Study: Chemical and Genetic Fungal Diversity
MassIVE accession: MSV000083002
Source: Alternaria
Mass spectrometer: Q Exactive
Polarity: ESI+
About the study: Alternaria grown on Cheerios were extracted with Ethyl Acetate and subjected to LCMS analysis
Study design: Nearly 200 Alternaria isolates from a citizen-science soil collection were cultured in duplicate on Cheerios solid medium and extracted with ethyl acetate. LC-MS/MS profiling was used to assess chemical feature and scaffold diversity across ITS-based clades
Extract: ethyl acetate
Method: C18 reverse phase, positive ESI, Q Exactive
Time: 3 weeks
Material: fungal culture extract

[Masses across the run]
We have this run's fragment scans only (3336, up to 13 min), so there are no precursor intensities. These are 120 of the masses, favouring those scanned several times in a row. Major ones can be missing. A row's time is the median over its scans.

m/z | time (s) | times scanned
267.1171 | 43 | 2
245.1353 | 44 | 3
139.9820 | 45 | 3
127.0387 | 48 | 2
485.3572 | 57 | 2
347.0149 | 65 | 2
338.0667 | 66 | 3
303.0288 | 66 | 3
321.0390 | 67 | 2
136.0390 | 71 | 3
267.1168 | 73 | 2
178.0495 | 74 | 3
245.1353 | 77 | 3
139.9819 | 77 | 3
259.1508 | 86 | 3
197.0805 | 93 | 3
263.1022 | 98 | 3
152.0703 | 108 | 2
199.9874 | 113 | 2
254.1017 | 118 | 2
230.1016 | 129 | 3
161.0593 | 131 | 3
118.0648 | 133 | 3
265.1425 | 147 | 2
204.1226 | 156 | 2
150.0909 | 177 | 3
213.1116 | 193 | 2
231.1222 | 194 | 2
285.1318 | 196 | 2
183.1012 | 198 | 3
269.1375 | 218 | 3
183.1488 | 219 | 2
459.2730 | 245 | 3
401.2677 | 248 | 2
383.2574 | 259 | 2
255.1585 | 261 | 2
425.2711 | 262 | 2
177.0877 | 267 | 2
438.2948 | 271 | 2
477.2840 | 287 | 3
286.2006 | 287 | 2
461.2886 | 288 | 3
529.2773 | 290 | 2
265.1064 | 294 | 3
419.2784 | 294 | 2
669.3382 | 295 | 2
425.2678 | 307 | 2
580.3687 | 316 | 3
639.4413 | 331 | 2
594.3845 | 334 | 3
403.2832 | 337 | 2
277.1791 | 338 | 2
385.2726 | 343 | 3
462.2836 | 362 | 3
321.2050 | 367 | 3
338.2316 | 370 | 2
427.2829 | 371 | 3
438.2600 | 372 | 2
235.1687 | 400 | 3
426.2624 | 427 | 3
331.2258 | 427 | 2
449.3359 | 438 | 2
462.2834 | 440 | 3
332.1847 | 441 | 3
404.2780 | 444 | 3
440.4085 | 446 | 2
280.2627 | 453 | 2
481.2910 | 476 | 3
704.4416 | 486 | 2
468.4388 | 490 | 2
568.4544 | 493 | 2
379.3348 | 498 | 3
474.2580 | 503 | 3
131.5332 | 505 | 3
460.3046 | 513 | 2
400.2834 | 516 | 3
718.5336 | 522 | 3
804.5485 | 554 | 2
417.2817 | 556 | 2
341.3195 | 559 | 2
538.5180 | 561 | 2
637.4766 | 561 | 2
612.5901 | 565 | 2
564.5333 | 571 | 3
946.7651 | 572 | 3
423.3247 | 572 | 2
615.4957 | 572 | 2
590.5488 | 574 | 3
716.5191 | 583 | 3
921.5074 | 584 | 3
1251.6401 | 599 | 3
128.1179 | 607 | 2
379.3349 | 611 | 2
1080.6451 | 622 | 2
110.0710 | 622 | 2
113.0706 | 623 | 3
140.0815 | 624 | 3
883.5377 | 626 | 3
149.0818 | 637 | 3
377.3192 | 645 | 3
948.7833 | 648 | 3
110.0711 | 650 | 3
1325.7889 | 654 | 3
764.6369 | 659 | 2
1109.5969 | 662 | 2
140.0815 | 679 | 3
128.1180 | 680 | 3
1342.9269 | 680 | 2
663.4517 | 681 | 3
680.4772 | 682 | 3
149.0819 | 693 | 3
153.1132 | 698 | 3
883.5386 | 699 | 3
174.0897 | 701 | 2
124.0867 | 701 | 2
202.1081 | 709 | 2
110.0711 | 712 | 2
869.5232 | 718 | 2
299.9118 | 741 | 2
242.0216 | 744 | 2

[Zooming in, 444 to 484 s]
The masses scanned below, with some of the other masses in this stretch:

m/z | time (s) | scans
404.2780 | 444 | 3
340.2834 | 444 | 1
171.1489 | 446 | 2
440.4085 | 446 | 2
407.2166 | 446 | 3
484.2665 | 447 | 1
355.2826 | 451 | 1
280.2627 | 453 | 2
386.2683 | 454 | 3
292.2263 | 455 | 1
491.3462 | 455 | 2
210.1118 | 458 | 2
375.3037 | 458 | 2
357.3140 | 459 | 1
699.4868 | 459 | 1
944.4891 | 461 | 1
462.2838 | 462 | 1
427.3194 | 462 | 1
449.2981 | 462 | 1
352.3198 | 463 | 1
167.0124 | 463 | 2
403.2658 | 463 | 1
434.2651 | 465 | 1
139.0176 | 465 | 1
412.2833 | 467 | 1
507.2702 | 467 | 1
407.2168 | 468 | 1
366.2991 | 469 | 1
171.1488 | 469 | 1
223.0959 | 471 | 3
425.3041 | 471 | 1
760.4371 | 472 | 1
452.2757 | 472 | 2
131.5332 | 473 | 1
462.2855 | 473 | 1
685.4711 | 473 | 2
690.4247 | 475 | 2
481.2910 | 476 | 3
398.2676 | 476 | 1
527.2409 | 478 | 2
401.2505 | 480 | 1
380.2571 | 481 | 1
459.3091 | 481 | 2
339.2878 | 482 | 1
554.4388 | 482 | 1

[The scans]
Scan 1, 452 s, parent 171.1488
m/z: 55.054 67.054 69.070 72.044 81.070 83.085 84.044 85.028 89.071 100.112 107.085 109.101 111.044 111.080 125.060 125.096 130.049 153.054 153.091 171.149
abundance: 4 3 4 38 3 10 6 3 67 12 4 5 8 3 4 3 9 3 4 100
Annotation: [M+H]+ of C9H18N2O; best candidate, uncertain: 3-Cyclohexyl-1,1-dimethylurea, CN(C)C(=O)NC1CCCCC1. Confidence 0.60.
Candidates for C9H18N2O [M+H]+, with the chance of each: 0.60 3-Cyclohexyl-1,1-dimethylurea, CN(C)C(=O)NC1CCCCC1; 0.40 something else
Peak formulas, by exact mass: 55.054: C4H7+; 67.054: C5H7+; 69.070: C5H9+; 72.044: C3H6NO+ loss of C6H13N; 81.070: C6H9+ loss of C3H10N2O; 83.085: C6H11+ loss of C3H8N2O; 84.044: C4H6NO+ loss of C5H13N; 89.071: C3H9N2O+ loss of C6H10; 100.112: C6H14N+ loss of C3H5NO; 107.085: C8H11+; 109.101: C8H13+ loss of CH6N2O; 111.080: C7H11O+ loss of C2H8N2; 125.096: C8H13O+ loss of CH6N2; 171.149: precursor

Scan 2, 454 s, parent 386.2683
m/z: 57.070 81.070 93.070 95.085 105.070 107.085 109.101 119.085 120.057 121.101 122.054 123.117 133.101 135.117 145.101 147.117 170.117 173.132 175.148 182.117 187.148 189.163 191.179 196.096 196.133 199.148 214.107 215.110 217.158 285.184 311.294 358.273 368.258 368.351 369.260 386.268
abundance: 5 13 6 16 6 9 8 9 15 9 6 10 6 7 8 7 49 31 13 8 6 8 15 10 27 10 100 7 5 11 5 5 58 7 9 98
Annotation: Ion C24H36NO3+, likely [M+H]+ of C24H35NO3; structure open. Confidence 0.79.
Peak formulas, by exact mass: 57.070: C4H9+; 81.070: C6H9+; 93.070: C7H9+; 95.085: C7H11+; 105.070: C8H9+; 107.085: C8H11+; 109.101: C8H13+; 119.085: C9H11+; 120.057: C8H8O+•; 121.101: C9H13+; 123.117: C9H15+; 133.101: C10H13+; 135.117: C10H15+; 145.101: C11H13+; 147.117: C11H15+; 170.117: C9H16NO2+; 173.132: C13H17+; 175.148: C13H19+; 182.117: C10H16NO2+; 187.148: C14H19+; 189.163: C14H21+; 191.179: C14H23+; 196.096: C10H14NO3+; 196.133: C11H18NO2+; 199.148: C15H19+; 217.158: C15H21O+; 285.184: C19H25O2+; 358.273: C23H36NO2+ loss of CO; 368.258: C24H34NO2+ loss of H2O; 386.268: precursor

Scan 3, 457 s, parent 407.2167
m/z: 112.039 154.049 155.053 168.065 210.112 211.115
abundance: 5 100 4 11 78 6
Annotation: Formula candidates: C21H31N2O6+, score 0.44. By mass alone: 168.065 C8H10NO3+, 154.049 C7H8NO3+, 112.039 C5H6NO2+.

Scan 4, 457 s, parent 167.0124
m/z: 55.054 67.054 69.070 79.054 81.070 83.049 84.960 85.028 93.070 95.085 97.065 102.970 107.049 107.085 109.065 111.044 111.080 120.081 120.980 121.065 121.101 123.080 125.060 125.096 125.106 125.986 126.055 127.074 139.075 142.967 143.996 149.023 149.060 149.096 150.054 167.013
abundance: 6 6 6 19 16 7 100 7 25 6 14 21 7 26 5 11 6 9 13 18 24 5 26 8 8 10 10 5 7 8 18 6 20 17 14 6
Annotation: Reads as calcium adduct ion (CaC5H7N2O2+). Confidence 0.54.

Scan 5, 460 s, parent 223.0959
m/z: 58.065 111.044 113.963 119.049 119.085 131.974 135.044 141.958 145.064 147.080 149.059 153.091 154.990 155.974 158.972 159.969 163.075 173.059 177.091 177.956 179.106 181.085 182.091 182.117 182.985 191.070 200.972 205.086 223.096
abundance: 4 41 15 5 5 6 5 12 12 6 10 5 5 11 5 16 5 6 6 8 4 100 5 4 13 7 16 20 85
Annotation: Ion C12H15O4+, likely [M+H]+ of C12H14O4; structure open. Confidence 0.89.
Peak formulas, by exact mass: 111.044: C6H7O2+; 119.049: C8H7O+; 119.085: C9H11+; 135.044: C8H7O2+ loss of C4H8O2; 145.064: C10H9O+ loss of C2H6O3; 147.080: C10H11O+ loss of C2H4O3; 149.059: C9H9O2+ loss of C3H6O2; 153.091: C9H13O2+ loss of C3H2O2; 163.075: C10H11O2+ loss of C2H4O2; 173.059: C11H9O2+; 177.091: C11H13O2+ loss of CH2O2; 179.106: C11H15O2+ loss of CO2; 181.085: C10H13O3+ loss of C2H2O; 191.070: C11H11O3+ loss of CH4O; 205.086: C12H13O3+ loss of H2O; 223.096: precursor

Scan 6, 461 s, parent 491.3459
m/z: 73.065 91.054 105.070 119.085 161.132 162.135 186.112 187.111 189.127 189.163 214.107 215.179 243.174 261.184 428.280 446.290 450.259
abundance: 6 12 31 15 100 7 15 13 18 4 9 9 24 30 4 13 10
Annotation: Formula candidates: C28H47N2O5+, score 0.51. Under C28H47N2O5+: assigned product ions: 446.290 C26H40NO5+, 428.280 C26H38NO4+, 261.184 C17H25O2+, 243.174 C17H23O+, 215.179 C16H23+, 214.107 C10H16NO4+, 189.163 C14H21+, 189.127 C13H17O+, 187.111 C13H15O+, 186.112 C9H16NO3+, 161.132 C12H17+, 119.085 C9H11+, 105.070 C8H9+, 91.054 C7H7+, 73.065 C4H9O+.

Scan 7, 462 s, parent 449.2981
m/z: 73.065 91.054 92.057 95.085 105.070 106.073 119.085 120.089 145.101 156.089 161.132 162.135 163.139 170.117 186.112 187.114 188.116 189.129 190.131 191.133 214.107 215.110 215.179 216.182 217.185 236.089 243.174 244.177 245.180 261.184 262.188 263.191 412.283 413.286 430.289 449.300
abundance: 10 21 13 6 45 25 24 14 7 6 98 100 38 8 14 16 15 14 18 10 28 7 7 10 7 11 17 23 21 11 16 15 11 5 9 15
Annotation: By mass alone: 170.117 C9H16NO2+, 161.132 C12H17+, 145.101 C11H13+, 119.085 C9H11+, 105.070 C8H9+, 95.085 C7H11+, 91.054 C7H7+, 73.065 C4H9O+. Commonly read as 91.054 (benzyl or tropylium), though other structures fit.

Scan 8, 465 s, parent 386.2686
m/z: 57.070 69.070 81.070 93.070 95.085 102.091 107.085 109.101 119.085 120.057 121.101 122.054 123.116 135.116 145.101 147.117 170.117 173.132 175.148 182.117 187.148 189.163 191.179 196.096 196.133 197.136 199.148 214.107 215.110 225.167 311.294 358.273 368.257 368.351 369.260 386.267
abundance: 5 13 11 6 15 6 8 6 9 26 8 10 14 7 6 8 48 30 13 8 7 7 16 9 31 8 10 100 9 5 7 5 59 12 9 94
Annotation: Ion C24H36NO3+, likely [M+H]+ of C24H35NO3; structure open. Confidence 0.89.
Peak formulas, by exact mass: 57.070: C4H9+; 69.070: C5H9+; 81.070: C6H9+; 93.070: C7H9+; 95.085: C7H11+; 102.091: C5H12NO+; 107.085: C8H11+; 109.101: C8H13+; 119.085: C9H11+; 120.057: C8H8O+•; 121.101: C9H13+; 123.116: C9H15+; 135.116: C10H15+; 145.101: C11H13+; 147.117: C11H15+; 170.117: C9H16NO2+; 173.132: C13H17+; 175.148: C13H19+; 182.117: C10H16NO2+; 187.148: C14H19+; 189.163: C14H21+; 191.179: C14H23+; 196.096: C10H14NO3+; 196.133: C11H18NO2+; 199.148: C15H19+; 358.273: C23H36NO2+ loss of CO; 368.257: C24H34NO2+ loss of H2O; 386.267: precursor

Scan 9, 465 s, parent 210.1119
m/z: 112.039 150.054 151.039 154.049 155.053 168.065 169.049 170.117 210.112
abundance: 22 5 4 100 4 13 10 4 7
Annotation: Ion C11H16NO3+, likely [M+H]+ of C11H15NO3; structure open. Confidence 0.87.
Peak formulas, by exact mass: 112.039: C5H6NO2+ loss of C6H10O; 150.054: C8H8NO2+ loss of C3H8O; 151.039: C8H7O3+ loss of C3H9N; 154.049: C7H8NO3+ loss of C4H8; 168.065: C8H10NO3+ loss of C3H6; 210.112: precursor

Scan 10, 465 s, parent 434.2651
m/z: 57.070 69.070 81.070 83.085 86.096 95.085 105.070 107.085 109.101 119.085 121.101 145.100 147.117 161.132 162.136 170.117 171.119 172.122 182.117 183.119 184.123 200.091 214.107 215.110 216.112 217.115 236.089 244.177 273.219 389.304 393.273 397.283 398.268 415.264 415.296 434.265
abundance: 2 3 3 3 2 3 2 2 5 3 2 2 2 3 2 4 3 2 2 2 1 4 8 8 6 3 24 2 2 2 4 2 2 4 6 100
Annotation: Ion formula C26H37NNaO3+; adduct and structure open. Another ion of the same compound would help confirm this.

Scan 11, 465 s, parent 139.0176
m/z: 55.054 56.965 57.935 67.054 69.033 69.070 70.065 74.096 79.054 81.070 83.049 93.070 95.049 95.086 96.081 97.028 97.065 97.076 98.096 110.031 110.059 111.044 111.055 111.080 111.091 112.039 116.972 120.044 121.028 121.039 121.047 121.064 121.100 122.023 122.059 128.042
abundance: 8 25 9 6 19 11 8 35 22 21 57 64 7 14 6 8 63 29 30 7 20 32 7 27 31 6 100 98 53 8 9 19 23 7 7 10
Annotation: By mass alone: 55.054 C4H7+.

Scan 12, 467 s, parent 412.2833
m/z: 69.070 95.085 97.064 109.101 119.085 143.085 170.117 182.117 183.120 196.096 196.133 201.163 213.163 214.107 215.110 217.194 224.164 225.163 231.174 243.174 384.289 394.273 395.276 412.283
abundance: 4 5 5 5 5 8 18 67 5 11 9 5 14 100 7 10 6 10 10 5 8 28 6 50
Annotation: Ion formula C26H38NO3+; adduct and structure open. Confidence 0.99. Class: Prenol lipids.
Peak formulas, by exact mass: 69.070: C5H9+; 95.085: C7H11+; 97.064: C6H9O+; 109.101: C8H13+; 119.085: C9H11+; 143.085: C11H11+; 170.117: C9H16NO2+; 182.117: C10H16NO2+; 196.096: C10H14NO3+; 196.133: C11H18NO2+; 201.163: C15H21+; 213.163: C16H21+; 217.194: C16H25+; 224.164: C13H22NO2+; 225.163: C17H21+; 231.174: C16H23O+; 243.174: C17H23O+; 384.289: C25H38NO2+ loss of CO; 394.273: C26H36NO2+ loss of H2O; 412.283: precursor

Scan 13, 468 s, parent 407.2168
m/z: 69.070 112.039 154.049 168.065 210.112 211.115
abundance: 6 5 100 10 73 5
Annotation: Formula candidates: C21H31N2O6+, score 0.62. Under C21H31N2O6+: assigned product ions: 210.112 C11H16NO3+, 168.065 C8H10NO3+, 154.049 C7H8NO3+, 112.039 C5H6NO2+, 69.070 C5H9+.

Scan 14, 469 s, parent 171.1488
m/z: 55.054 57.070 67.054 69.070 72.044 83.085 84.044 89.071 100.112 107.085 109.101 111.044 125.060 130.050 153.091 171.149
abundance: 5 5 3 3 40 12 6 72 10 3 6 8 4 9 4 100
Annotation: [M+H]+ of C9H18N2O; best candidate, uncertain: 3-Cyclohexyl-1,1-dimethylurea, CN(C)C(=O)NC1CCCCC1. Confidence 0.62.
Candidates for C9H18N2O [M+H]+, with the chance of each: 0.62 3-Cyclohexyl-1,1-dimethylurea, CN(C)C(=O)NC1CCCCC1; 0.38 something else
Peak formulas, by exact mass: 55.054: C4H7+; 57.070: C4H9+; 67.054: C5H7+; 69.070: C5H9+; 72.044: C3H6NO+ loss of C6H13N; 83.085: C6H11+ loss of C3H8N2O; 84.044: C4H6NO+ loss of C5H13N; 89.071: C3H9N2O+ loss of C6H10; 100.112: C6H14N+ loss of C3H5NO; 107.085: C8H11+; 109.101: C8H13+ loss of CH6N2O; 171.149: precursor

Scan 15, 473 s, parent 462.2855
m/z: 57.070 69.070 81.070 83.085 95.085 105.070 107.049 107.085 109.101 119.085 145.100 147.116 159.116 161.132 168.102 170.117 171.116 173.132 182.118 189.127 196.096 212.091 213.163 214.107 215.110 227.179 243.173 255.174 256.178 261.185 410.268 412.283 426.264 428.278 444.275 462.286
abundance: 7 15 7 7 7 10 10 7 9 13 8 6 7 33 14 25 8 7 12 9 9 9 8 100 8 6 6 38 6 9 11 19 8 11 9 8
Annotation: Ion C26H40NO6+, likely [M+H]+ of C26H39NO6; structure open. This scan alone may not settle the call. Confidence 0.80.
Peak formulas, by exact mass: 57.070: C4H9+; 69.070: C5H9+; 81.070: C6H9+; 83.085: C6H11+; 95.085: C7H11+; 105.070: C8H9+; 107.049: C7H7O+; 107.085: C8H11+; 109.101: C8H13+; 119.085: C9H11+; 145.100: C11H13+; 147.116: C11H15+; 159.116: C12H15+; 161.132: C12H17+; 168.102: C9H14NO2+; 170.117: C9H16NO2+; 171.116: C13H15+; 173.132: C13H17+; 182.118: C10H16NO2+; 189.127: C13H17O+; 196.096: C10H14NO3+; 212.091: C10H14NO4+; 213.163: C16H21+; 214.107: C10H16NO4+; 227.179: C17H23+; 243.173: C17H23O+; 255.174: C18H23O+; 261.185: C17H25O2+; 426.264: C26H36NO4+ loss of 2 H2O; 462.286: precursor

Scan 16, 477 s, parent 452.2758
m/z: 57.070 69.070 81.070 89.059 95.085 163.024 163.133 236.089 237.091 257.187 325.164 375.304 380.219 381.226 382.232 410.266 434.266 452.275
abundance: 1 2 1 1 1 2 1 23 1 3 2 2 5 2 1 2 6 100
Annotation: Ion C26H39NNaO4+, likely [M+Na]+ of C26H39NO4; structure open. Confidence 0.74.
Peak formulas, by exact mass: 57.070: C4H9+; 69.070: C5H9+; 81.070: C6H9+; 95.085: C7H11+; 163.024: C6H6NNaO3+•; 163.133: C8H19O3+; 236.089: C10H15NNaO4+; 257.187: C16H26NaO+; 380.219: C22H31NNaO3+ loss of C4H8O; 381.226: C22H32NNaO3+•; 410.266: C24H37NNaO3+ loss of C2H2O; 434.266: C26H37NNaO3+ loss of H2O; 452.275: precursor

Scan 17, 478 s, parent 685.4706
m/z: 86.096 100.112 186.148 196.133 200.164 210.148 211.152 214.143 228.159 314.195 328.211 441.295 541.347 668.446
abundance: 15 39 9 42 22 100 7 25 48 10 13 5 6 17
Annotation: Ion C35H65N4O9+, likely [M+NH4]+ of C35H61N3O9; structure open. Confidence 1.00. Class: Peptidomimetics.
Candidates for C35H61N3O9 [M+NH4]+, with the chance of each: 0.10 Enniatin A1, CCC(C)C1C(=O)OC(C(C)C)C(=O)N(C)C(C(C)CC)C(=O)OC(C(C)C)C(=O)N(C)C(C(C)C)C(=O)OC(C(C)C)C(=O)N1C; 0.03 CCC(C)C1C(=O)OC(C(C)C)C(=O)N(C)C(CC(C)C)C(=O)OC(C(C)C)C(=O)N(C)C(C(C)C)C(=O)OC(C(C)C)C(=O)N1C; 0.87 something else
Peak formulas, by exact mass: 86.096: C5H12N+; 100.112: C6H14N+; 186.148: C10H20NO2+; 196.133: C11H18NO2+; 200.164: C11H22NO2+; 210.148: C12H20NO2+; 214.143: C11H20NO3+; 228.159: C12H22NO3+; 314.195: C16H28NO5+; 328.211: C17H30NO5+; 441.295: C23H41N2O6+; 541.347: C28H49N2O8+; 668.446: C35H62N3O9+ loss of NH3

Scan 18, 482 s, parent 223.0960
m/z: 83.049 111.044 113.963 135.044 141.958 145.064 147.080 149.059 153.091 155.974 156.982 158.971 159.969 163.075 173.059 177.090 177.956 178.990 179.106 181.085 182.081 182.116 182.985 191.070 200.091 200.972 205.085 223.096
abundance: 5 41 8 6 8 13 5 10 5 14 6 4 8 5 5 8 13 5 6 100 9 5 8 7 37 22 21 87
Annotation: Ion C12H15O4+, likely [M+H]+ of C12H14O4; structure open. Confidence 0.82.
Peak formulas, by exact mass: 83.049: C5H7O+; 111.044: C6H7O2+; 135.044: C8H7O2+ loss of C4H8O2; 145.064: C10H9O+ loss of C2H6O3; 147.080: C10H11O+ loss of C2H4O3; 149.059: C9H9O2+ loss of C3H6O2; 153.091: C9H13O2+ loss of C3H2O2; 163.075: C10H11O2+ loss of C2H4O2; 173.059: C11H9O2+; 177.090: C11H13O2+ loss of CH2O2; 179.106: C11H15O2+ loss of CO2; 181.085: C10H13O3+ loss of C2H2O; 191.070: C11H11O3+ loss of CH4O; 205.085: C12H13O3+ loss of H2O; 223.096: precursor

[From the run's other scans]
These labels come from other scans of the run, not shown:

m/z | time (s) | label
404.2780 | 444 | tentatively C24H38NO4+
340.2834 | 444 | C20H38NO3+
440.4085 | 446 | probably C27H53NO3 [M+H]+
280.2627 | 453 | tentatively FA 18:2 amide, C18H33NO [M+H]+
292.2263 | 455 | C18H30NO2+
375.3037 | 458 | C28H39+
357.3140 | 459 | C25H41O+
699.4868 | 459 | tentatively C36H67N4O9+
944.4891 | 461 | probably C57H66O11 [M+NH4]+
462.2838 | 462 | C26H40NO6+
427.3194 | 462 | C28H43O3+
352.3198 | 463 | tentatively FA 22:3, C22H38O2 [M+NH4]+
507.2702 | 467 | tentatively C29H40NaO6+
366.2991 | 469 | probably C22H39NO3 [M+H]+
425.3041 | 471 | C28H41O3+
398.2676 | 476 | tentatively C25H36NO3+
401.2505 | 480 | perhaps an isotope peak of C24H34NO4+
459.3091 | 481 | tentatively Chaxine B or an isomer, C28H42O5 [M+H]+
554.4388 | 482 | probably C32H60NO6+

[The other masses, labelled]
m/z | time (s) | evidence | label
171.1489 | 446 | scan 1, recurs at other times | tentatively 3-Cyclohexyl-1,1-dimethylurea, C9H18N2O [M+H]+ (perhaps background, or a peak's tail)
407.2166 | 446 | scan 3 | not assigned
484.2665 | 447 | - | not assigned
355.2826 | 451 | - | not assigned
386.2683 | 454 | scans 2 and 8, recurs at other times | probably C24H35NO3 [M+H]+ (perhaps background, or a peak's tail)
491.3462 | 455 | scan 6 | not assigned
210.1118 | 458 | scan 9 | probably C11H15NO3 [M+H]+
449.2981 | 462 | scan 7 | not assigned
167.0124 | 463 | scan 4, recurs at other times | probably a calcium adduct ion (perhaps background, or a peak's tail)
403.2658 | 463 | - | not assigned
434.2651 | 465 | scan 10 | probably C26H37NNaO3+
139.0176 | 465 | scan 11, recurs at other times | not assigned (perhaps background, or a peak's tail)
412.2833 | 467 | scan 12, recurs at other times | C26H38NO3+ (perhaps background, or a peak's tail)
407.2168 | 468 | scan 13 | not assigned
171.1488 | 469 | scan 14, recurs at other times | tentatively 3-Cyclohexyl-1,1-dimethylurea, C9H18N2O [M+H]+ (perhaps background, or a peak's tail)
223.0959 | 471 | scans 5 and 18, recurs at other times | probably C12H14O4 [M+H]+ (perhaps background, or a peak's tail)
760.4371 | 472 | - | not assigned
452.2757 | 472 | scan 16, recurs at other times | probably C26H39NO4 [M+Na]+ (perhaps background, or a peak's tail)
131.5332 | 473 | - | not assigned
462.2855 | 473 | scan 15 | probably C26H39NO6 [M+H]+
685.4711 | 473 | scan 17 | probably C35H61N3O9 [M+NH4]+
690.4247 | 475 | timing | probably [M+Na]+ of the molecule that gives 685.4711 (C35H61N3O9)
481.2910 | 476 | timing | probably [M+Na]+ of the molecule that gives 459.3091 (tentatively Chaxine B or an isomer)
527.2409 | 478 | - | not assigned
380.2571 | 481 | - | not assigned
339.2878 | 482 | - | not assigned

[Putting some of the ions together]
- At 473 s, 2 masses probably come from one molecule, C35H61N3O9: 685.4711 [M+NH4]+ and 690.4247 [M+Na]+.
- At 481 s, 2 masses probably come from one molecule, tentatively Chaxine B or an isomer (C28H42O5): 459.3091 [M+H]+ and 481.2910 [M+Na]+.